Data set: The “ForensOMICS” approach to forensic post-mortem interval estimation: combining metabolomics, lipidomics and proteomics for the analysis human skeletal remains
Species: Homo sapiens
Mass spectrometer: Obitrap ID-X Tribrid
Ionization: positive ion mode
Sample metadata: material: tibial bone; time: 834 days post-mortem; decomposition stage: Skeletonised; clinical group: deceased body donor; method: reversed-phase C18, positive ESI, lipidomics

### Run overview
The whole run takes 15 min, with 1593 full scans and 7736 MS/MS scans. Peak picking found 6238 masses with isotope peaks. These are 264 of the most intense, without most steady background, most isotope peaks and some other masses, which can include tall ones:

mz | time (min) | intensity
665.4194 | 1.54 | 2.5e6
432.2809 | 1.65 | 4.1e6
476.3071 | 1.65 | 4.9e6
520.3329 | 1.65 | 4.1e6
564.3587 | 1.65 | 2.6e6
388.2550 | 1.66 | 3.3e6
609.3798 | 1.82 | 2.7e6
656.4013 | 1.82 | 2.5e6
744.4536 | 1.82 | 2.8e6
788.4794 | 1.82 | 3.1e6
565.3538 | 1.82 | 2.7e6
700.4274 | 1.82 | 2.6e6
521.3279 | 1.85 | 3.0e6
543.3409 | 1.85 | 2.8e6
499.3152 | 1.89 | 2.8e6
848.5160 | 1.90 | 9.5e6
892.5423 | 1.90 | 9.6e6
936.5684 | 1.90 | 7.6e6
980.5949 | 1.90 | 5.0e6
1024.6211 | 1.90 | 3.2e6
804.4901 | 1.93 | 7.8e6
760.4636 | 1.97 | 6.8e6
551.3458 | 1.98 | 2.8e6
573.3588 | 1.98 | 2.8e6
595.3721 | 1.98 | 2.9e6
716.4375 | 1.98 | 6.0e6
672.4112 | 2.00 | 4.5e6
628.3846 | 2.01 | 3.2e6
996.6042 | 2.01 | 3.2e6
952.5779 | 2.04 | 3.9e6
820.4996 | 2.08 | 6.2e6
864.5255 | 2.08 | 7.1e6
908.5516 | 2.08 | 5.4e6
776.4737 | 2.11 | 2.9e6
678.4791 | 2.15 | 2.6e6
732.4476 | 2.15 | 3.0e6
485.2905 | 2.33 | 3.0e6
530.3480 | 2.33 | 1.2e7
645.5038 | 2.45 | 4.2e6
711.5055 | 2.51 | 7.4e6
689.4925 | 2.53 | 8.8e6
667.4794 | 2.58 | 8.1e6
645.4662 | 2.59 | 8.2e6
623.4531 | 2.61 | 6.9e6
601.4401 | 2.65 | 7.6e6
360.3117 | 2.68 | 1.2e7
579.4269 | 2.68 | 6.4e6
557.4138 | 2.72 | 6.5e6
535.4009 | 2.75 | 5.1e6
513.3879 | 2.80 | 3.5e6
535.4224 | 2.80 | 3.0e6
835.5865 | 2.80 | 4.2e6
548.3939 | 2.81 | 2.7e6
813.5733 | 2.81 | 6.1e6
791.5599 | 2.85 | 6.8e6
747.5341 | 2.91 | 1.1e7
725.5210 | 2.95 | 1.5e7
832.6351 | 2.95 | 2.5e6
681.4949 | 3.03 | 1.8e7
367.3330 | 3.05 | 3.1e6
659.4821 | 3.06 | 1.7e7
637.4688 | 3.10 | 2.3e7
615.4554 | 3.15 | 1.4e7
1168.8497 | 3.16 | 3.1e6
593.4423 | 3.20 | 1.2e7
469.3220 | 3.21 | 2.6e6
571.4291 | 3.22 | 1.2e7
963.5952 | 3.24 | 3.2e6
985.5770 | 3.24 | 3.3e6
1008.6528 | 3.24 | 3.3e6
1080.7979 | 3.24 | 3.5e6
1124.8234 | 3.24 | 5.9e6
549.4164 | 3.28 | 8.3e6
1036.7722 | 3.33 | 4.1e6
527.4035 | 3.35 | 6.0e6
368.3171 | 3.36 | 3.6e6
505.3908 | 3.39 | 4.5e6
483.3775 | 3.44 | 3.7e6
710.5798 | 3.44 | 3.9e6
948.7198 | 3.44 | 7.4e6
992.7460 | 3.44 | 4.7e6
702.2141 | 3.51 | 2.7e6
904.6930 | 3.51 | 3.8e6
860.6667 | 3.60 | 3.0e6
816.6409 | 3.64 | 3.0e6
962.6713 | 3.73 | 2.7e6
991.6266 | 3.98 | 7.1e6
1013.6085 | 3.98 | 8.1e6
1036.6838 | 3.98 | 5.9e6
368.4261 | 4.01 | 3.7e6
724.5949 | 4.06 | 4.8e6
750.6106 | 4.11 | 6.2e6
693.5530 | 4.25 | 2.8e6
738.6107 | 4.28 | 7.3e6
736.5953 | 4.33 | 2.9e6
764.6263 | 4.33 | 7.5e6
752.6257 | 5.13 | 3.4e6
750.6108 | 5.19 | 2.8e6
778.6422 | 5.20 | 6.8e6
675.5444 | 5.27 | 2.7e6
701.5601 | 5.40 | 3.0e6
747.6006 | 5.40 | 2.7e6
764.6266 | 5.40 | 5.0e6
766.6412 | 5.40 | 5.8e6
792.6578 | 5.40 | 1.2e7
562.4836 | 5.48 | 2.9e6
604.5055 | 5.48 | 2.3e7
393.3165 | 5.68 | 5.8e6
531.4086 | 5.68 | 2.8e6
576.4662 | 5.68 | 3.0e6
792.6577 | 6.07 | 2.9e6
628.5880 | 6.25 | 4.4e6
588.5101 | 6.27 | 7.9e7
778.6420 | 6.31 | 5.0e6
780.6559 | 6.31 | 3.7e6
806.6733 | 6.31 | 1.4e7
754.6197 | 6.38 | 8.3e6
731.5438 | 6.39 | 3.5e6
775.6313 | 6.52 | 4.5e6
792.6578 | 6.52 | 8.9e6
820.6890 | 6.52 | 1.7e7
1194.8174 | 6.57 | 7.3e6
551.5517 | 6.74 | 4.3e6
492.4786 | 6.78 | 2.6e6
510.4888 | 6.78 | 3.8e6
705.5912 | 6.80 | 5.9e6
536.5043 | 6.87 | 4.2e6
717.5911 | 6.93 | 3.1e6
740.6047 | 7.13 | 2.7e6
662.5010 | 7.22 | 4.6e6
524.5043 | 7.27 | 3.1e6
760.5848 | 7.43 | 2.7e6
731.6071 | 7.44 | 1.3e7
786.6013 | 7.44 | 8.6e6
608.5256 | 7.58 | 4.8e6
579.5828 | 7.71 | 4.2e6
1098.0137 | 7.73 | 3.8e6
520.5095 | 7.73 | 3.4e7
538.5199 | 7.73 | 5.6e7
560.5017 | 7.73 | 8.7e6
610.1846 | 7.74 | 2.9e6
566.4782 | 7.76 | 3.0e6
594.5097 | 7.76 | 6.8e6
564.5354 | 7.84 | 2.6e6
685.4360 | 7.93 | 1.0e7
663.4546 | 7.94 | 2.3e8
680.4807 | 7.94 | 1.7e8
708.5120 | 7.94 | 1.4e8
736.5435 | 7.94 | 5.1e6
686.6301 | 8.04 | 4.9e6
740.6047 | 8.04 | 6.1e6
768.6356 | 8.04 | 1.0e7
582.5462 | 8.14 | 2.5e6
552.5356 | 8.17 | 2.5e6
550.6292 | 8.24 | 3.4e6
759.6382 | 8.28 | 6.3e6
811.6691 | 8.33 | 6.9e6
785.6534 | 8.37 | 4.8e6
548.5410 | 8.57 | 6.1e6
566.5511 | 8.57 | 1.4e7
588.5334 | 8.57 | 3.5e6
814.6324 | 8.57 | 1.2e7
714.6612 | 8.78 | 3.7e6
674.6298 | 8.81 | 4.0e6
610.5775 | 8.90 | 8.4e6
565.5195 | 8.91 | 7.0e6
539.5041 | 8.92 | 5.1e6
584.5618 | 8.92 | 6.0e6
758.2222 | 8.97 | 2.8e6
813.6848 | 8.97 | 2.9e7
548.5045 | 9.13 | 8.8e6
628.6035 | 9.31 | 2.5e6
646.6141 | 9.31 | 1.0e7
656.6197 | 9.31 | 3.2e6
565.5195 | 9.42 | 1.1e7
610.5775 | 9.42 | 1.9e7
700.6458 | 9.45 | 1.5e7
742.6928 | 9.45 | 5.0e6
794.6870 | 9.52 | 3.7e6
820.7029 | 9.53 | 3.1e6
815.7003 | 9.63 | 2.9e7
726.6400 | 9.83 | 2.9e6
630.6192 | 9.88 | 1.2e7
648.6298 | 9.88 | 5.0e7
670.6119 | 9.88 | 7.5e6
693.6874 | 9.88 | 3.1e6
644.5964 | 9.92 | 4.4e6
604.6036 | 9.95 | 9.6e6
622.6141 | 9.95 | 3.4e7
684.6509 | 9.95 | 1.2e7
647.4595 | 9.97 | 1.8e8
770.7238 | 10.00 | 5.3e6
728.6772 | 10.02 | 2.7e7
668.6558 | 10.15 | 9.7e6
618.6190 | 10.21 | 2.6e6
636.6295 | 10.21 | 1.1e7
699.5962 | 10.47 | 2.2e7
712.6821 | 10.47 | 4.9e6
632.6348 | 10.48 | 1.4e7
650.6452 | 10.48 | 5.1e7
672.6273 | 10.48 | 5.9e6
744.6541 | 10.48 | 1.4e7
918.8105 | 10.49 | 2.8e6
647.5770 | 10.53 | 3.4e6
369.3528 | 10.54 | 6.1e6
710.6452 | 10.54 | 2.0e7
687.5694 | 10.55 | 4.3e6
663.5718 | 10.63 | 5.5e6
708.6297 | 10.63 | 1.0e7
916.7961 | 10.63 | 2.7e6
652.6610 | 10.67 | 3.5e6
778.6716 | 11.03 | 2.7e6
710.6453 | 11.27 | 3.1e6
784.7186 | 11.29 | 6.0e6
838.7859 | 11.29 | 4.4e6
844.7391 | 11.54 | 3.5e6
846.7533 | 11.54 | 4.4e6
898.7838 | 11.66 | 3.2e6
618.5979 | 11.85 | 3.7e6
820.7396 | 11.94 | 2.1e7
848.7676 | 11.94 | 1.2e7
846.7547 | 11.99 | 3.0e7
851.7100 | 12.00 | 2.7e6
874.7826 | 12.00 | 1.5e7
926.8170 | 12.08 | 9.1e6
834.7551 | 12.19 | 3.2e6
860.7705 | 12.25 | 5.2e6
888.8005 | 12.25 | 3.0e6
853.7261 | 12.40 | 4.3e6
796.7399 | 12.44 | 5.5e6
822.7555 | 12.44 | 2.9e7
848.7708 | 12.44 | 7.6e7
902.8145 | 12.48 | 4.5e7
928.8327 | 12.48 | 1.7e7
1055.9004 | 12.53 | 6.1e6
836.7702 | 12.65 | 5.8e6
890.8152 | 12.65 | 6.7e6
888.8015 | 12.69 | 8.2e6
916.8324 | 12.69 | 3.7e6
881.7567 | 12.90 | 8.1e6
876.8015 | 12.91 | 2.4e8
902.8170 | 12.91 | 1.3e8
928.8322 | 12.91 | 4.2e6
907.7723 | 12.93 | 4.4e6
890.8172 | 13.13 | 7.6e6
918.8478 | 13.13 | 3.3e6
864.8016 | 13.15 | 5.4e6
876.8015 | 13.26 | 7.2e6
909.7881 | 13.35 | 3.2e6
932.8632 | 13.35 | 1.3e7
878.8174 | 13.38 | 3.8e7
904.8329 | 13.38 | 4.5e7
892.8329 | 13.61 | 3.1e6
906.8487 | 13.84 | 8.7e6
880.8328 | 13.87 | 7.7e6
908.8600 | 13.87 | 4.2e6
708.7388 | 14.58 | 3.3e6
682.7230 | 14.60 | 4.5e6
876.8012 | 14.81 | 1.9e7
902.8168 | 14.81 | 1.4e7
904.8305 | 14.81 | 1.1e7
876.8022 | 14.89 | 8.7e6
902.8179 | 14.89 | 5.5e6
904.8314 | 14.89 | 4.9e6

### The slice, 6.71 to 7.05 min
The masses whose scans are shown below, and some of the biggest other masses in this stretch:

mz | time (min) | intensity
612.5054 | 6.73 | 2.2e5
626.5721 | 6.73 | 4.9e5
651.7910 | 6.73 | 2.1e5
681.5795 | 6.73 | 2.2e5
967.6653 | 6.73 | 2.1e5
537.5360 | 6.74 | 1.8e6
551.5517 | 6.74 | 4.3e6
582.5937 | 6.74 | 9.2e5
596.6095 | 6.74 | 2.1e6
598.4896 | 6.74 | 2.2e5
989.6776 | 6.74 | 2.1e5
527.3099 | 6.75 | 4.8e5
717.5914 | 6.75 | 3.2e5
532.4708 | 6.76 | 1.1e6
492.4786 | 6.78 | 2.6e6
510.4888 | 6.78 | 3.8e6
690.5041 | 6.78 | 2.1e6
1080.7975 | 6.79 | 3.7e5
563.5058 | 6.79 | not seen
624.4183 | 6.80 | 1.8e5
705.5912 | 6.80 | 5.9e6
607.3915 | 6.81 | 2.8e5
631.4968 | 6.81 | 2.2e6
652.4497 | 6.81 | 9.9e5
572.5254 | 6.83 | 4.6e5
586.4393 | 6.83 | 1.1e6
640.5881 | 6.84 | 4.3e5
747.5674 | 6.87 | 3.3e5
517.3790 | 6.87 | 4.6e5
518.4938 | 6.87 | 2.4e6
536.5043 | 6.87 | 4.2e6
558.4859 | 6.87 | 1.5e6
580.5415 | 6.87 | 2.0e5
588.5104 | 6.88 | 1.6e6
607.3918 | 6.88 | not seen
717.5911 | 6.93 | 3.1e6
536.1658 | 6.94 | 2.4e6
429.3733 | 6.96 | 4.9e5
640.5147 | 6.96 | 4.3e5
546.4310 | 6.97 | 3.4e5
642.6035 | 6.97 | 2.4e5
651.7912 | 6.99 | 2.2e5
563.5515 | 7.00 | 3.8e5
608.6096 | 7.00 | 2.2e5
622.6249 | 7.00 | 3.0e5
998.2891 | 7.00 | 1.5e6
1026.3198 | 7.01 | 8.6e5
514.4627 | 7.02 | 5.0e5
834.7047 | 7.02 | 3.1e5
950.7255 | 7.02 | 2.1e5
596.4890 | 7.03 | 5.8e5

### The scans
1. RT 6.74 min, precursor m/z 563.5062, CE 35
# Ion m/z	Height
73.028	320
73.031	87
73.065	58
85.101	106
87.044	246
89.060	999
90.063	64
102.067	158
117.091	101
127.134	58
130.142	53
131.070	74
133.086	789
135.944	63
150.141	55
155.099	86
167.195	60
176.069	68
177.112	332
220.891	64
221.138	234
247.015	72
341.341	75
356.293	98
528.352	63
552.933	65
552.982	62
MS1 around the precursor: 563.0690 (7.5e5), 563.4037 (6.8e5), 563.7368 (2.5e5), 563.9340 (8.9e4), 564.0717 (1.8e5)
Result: Best ion formula, uncertain: C36H67O4+.
Assigned peaks:
- 73.028 = C3H5O2+
- 73.065 = C4H9O+
- 85.101 = C6H13+
- 87.044 = C4H7O2+
- 117.091 = C6H13O2+
- 131.070 = C6H11O3+
- 341.341 = C22H45O2+

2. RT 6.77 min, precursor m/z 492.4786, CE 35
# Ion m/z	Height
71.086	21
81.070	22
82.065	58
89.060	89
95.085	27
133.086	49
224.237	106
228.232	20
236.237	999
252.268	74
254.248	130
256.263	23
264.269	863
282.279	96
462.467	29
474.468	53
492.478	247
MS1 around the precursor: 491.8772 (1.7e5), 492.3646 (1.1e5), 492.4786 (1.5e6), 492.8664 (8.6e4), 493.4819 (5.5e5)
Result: Composition C32H62NO2+; not identified further. Class: Sphingolipids.
Assigned peaks:
- 82.065 = C5H8N+
- 224.237 = C15H30N+
- 236.237 = C16H30N+
- 252.268 = C17H34N+
- 254.248 = C16H32NO+
- 264.269 = C18H34N+
- 282.279 = C18H36NO+
- 474.468 = C32H60NO+ (H2O lost)
- 492.478 = precursor

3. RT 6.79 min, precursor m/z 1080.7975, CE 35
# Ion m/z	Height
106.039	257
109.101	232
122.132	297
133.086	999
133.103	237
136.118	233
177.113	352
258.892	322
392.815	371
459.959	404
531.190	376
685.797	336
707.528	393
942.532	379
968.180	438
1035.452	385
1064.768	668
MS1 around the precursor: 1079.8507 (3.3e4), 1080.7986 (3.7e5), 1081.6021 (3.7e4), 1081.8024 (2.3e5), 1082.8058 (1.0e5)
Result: Fragments with one fitting formula: 109.101 C8H13+.

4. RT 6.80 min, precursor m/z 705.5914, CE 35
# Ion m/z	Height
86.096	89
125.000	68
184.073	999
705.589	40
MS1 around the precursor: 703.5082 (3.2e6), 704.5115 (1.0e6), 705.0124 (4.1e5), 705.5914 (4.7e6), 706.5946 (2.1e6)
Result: Composition C39H82N2O6P+; not identified further. Class: Sphingolipids.
Assigned peaks:
- 86.096 = C5H12N+
- 125.000 = C2H6O4P+
- 184.073 = C5H15NO4P+
- 705.589 = precursor

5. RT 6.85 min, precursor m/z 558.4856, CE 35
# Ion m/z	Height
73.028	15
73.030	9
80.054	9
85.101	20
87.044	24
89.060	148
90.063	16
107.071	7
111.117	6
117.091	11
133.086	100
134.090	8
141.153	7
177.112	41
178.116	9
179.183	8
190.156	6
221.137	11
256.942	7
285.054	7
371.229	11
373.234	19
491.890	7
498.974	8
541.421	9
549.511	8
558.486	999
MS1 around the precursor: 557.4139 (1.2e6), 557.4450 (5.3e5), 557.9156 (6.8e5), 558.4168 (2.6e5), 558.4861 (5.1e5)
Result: Probably Cer 34:2;O2, C34H65NO3, as [M+Na]+. This ion alone may not settle the call. The spectrum may be mixed.
Assigned peaks:
- 73.028 = C3H5O2+
- 85.101 = C6H13+
- 87.044 = C4H7O2+
- 107.071 = C4H11O3+
- 111.117 = C8H15+
- 117.091 = C6H13O2+
- 190.156 = C11H21NNa+
- 558.486 = precursor

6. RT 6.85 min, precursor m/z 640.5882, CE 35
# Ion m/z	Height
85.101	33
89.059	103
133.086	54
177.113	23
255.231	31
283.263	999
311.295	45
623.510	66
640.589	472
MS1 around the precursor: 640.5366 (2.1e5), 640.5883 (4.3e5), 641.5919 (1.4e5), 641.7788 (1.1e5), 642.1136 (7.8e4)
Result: Best ion formula, uncertain: C39H78NO5+.
Assigned peaks:
- 283.263 = C18H35O2+
- 311.295 = C20H39O2+
- 640.589 = precursor

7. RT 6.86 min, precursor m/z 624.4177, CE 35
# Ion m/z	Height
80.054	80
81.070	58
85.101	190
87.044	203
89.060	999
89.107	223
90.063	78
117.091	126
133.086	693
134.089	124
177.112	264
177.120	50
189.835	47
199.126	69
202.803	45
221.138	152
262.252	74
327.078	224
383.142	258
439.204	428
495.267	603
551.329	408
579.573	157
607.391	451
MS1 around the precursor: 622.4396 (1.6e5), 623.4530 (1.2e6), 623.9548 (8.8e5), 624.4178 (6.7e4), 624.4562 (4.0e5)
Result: Formula candidates: C31H59N3NaO8+, score 0.12; C28H58N5O10+, score 0.10. Losses from the precursor: NH3 to 607.391. Fragments with one fitting formula: 117.091 C6H13O2+, 89.107 C4H13N2+, 89.060 C4H9O2+, 87.044 C4H7O2+, 85.101 C6H13+, 81.070 C6H9+. Commonly read as 89.060 (polyethylene glycol unit), though other structures fit. The spectrum may be mixed.

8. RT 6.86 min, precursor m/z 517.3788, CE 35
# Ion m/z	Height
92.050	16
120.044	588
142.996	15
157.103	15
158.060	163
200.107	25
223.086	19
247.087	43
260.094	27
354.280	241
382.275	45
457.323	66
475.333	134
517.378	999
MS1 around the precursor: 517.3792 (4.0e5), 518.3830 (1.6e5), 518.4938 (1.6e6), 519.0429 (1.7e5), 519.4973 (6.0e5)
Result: Best ion formula, uncertain: C34H49N2O2+.
Assigned peaks:
- 120.044 = C7H6NO+
- 158.060 = C10H8NO+
- 200.107 = C13H14NO+
- 247.087 = C16H11N2O+
- 354.280 = C24H36NO+
- 475.333 = C31H43N2O2+ (C3H6 lost)
- 517.378 = precursor

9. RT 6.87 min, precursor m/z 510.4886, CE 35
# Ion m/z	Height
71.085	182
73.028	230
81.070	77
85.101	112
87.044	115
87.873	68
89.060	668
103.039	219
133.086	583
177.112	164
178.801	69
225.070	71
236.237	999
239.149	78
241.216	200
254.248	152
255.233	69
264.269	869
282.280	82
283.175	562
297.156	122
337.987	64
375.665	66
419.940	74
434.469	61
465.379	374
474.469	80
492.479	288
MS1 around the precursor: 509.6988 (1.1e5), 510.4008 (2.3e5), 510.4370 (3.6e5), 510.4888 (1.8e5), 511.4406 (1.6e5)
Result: Ion C32H64NO3+, likely [M+H]+ of C32H63NO3; structure open. Class: Sphingolipids. This scan alone may not settle the call. The spectrum may be mixed.
Assigned peaks:
- 71.085 = C5H11+
- 73.028 = C3H5O2+
- 81.070 = C6H9+
- 85.101 = C6H13+
- 87.044 = C4H7O2+
- 103.039 = C4H7O3+
- 236.237 = C16H30N+
- 241.216 = C15H29O2+
- 254.248 = C16H32NO+
- 264.269 = C18H34N+
- 492.479 = C32H62NO2+ (H2O lost)

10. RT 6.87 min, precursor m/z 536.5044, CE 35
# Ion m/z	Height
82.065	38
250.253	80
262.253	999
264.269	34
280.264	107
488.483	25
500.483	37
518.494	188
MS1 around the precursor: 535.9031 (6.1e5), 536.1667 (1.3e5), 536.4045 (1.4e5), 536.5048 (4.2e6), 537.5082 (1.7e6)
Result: Comes out with scan 5, and the two masses fit one molecule, C34H65NO3, as [M+Na]+ there and [M+H]+ here. So this ion is probably C34H66NO3+.
Assigned peaks:
- 250.253 = C17H32N+
- 262.253 = C18H32N+
- 280.264 = C18H34NO+
- 518.494 = C34H64NO2+ (H2O lost)

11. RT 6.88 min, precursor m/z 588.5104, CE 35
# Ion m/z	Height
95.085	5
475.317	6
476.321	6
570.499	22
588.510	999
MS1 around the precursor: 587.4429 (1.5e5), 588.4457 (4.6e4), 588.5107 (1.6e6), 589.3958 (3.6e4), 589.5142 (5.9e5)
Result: Best ion formula, uncertain: C36H66N3O3+.
Ranked candidates for C36H65N3O3 [M+H]+:
- 12% CCCCCCCCNCC(O)CCCCCCCCCC(=O)NC(CCCCCC)CC(=O)NCc1ccccc1
- 88% something else
Assigned peaks:
- 95.085 = C7H11+
- 570.499 = C36H64N3O2+ (H2O lost)
- 588.510 = precursor

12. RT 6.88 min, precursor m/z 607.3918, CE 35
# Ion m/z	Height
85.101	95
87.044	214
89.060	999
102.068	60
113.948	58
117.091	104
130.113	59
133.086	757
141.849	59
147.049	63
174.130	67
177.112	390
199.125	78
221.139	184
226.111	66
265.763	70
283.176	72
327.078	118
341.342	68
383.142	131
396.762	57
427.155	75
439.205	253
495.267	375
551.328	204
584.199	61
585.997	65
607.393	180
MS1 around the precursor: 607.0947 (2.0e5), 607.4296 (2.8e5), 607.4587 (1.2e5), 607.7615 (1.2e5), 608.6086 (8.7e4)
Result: Best ion formula, uncertain: C38H56O4P+.

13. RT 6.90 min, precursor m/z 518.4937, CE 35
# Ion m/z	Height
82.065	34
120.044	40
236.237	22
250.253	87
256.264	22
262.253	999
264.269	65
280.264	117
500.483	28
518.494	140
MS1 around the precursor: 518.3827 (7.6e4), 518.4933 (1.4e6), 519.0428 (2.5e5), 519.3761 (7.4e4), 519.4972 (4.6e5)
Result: Composition C34H64NO2+; not identified further.
Assigned peaks:
- 250.253 = C17H32N+
- 262.253 = C18H32N+
- 264.269 = C18H34N+
- 280.264 = C18H34NO+
- 518.494 = precursor

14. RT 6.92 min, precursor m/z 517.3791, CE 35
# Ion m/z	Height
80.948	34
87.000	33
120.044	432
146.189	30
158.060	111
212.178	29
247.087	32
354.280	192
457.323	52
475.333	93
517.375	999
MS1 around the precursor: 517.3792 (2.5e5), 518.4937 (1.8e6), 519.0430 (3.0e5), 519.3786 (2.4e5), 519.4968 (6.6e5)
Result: Formula candidates: C34H49N2O2+, score 0.83. Top candidate: [M+H]+ of C34H48N2O2. Assuming C34H49N2O2+: peaks explained: 475.333 C31H43N2O2+, 354.280 C24H36NO+, 247.087 C16H11N2O+, 158.060 C10H8NO+, 120.044 C7H6NO+.

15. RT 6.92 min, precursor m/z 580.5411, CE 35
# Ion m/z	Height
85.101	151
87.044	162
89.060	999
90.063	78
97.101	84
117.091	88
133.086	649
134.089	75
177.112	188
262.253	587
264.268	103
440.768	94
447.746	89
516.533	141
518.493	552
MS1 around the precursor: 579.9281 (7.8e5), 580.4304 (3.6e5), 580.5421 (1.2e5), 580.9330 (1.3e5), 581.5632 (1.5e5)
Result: Fragments with one fitting formula: 117.091 C6H13O2+, 97.101 C7H13+, 89.060 C4H9O2+, 87.044 C4H7O2+, 85.101 C6H13+. Commonly read as 89.060 (polyethylene glycol unit), though other structures fit. The spectrum may be mixed.

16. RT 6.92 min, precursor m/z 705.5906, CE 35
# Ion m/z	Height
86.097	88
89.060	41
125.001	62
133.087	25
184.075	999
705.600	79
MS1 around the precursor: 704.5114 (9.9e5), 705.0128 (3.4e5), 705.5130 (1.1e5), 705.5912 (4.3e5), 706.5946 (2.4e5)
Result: Lipid SM 34:0;O2 (C39H81N2O6P, [M+H]+); chains and positions are not fixed. This scan alone may not settle the call. The spectrum may be mixed.
Assigned peaks:
- 86.097 = C5H12N+
- 125.001 = C2H6O4P+
- 184.075 = C12H10NO+

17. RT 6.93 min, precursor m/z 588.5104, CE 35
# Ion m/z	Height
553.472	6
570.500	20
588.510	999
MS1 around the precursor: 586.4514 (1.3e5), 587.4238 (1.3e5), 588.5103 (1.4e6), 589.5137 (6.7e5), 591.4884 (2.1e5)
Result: Best ion formula, uncertain: C36H66N3O3+.
Assigned peaks:
- 553.472 = C36H61N2O2+ (H2O + NH3 lost)
- 570.500 = C36H64N3O2+ (H2O lost)
- 588.510 = precursor

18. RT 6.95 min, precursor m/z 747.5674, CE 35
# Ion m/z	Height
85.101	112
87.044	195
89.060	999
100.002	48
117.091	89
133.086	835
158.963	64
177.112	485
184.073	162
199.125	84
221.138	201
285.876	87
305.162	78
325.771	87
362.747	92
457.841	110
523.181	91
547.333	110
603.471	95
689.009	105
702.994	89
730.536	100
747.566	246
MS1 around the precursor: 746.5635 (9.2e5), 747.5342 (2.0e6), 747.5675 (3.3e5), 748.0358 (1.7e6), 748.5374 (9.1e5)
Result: Fragments with one fitting formula: 117.091 C6H13O2+, 89.060 C4H9O2+, 87.044 C4H7O2+, 85.101 C6H13+. Commonly read as 89.060 (polyethylene glycol unit), though other structures fit. The spectrum may be mixed.

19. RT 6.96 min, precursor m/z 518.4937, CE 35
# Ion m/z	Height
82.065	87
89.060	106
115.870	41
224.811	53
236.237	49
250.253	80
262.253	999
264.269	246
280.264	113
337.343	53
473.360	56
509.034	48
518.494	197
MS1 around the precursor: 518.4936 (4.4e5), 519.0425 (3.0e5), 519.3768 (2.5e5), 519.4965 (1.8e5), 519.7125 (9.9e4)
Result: Composition C34H64NO2+; not identified further. Class: Sphingolipids.
Assigned peaks:
- 82.065 = C5H8N+
- 236.237 = C16H30N+
- 250.253 = C17H32N+
- 262.253 = C18H32N+
- 264.269 = C18H34N+
- 280.264 = C18H34NO+
- 518.494 = precursor

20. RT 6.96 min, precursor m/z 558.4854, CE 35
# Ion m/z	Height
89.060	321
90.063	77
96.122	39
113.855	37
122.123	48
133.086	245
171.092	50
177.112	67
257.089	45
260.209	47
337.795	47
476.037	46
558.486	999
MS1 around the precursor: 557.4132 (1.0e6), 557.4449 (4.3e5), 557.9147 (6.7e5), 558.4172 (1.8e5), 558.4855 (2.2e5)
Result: Probably Cer 34:2;O2, C34H65NO3, as [M+Na]+. This ion alone may not settle the call. The spectrum may be mixed.

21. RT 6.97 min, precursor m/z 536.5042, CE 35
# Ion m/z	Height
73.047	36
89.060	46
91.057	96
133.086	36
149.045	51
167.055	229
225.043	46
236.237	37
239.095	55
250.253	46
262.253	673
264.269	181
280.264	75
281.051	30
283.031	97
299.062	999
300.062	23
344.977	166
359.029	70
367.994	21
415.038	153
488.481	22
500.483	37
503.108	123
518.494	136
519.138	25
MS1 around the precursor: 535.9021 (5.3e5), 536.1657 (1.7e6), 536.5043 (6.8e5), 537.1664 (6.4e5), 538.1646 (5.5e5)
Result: Appears at about the same time as scan 5, and the two masses fit one molecule, C34H65NO3, as [M+Na]+ there and [M+H]+ here. That would make the ion C34H66NO3+.

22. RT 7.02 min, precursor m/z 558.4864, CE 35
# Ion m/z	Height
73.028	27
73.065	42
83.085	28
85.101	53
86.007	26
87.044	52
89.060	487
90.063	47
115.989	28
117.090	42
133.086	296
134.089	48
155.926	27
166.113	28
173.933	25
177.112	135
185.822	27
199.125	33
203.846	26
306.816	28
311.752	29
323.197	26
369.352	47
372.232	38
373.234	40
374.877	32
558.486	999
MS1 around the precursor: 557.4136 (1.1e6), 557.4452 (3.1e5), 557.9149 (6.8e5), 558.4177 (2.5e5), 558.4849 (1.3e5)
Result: A weak lead: Cer 34:2;O2, C34H65NO3, [M+Na]+. This ion alone may not settle the call. The spectrum may be mixed.
Assigned peaks:
- 73.028 = C3H5O2+
- 73.065 = C4H9O+
- 83.085 = C6H11+
- 85.101 = C6H13+
- 87.044 = C4H7O2+
- 117.090 = C6H13O2+
- 558.486 = precursor

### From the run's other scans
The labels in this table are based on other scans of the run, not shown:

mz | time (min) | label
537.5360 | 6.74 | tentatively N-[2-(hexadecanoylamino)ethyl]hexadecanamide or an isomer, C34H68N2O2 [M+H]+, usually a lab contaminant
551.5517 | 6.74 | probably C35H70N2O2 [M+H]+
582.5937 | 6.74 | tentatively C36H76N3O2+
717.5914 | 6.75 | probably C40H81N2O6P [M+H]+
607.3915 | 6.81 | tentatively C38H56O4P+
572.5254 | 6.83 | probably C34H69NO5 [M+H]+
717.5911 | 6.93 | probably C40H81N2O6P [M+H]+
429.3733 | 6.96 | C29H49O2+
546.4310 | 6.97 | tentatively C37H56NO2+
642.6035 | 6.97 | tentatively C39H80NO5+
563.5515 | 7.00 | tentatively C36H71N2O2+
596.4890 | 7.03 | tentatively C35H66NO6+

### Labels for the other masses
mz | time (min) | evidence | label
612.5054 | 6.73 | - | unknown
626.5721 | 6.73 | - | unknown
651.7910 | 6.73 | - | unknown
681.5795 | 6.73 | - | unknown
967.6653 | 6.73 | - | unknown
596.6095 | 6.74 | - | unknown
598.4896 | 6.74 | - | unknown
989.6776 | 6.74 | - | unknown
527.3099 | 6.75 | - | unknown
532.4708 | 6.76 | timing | probably [M+Na]+ of the molecule that gives 510.4888 (C32H63NO3)
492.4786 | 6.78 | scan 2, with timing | probably [M+H-H2O]+ of the molecule that gives 510.4888 (C32H63NO3)
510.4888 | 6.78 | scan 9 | probably C32H63NO3 [M+H]+ (the spectrum may be mixed)
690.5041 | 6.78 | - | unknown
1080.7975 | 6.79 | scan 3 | unknown
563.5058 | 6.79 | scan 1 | tentatively C36H67O4+ (not in the survey scan, so doubtful)
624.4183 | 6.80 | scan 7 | unknown
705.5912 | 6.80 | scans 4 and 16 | likely SM 34:0;O2, C39H81N2O6P [M+H]+ (the spectrum may be mixed)
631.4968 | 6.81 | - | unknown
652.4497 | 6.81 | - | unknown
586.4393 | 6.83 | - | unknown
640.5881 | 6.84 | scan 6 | tentatively C39H78NO5+
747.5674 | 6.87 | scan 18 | unknown
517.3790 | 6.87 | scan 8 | tentatively C34H49N2O2+
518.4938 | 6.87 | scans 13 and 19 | C34H64NO2+
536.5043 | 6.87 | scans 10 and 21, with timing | probably [M+H]+ of the molecule that gives 558.4859 (likely Cer 34:2;O2)
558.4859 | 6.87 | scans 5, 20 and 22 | likely Cer 34:2;O2, C34H65NO3 [M+Na]+ (the spectrum may be mixed)
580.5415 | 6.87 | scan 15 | unknown
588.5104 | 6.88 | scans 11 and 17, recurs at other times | tentatively C36H66N3O3+ (perhaps background, or a peak's tail)
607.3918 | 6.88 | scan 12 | tentatively C38H56O4P+ (not in the survey scan, so doubtful)
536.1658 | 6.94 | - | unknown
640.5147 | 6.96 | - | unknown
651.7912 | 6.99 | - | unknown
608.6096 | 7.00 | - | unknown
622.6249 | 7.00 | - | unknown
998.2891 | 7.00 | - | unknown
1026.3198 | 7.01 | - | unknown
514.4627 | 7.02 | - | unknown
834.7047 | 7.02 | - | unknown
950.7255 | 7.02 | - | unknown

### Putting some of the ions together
- At 6.78 min, 3 masses probably come from one molecule, C32H63NO3: 510.4888 [M+H]+, 532.4708 [M+Na]+ and 492.4786 [M+H-H2O]+.
- At 6.87 min, 2 masses probably come from one molecule, likely Cer 34:2;O2 (C34H65NO3): 558.4859 [M+Na]+ and 536.5043 [M+H]+.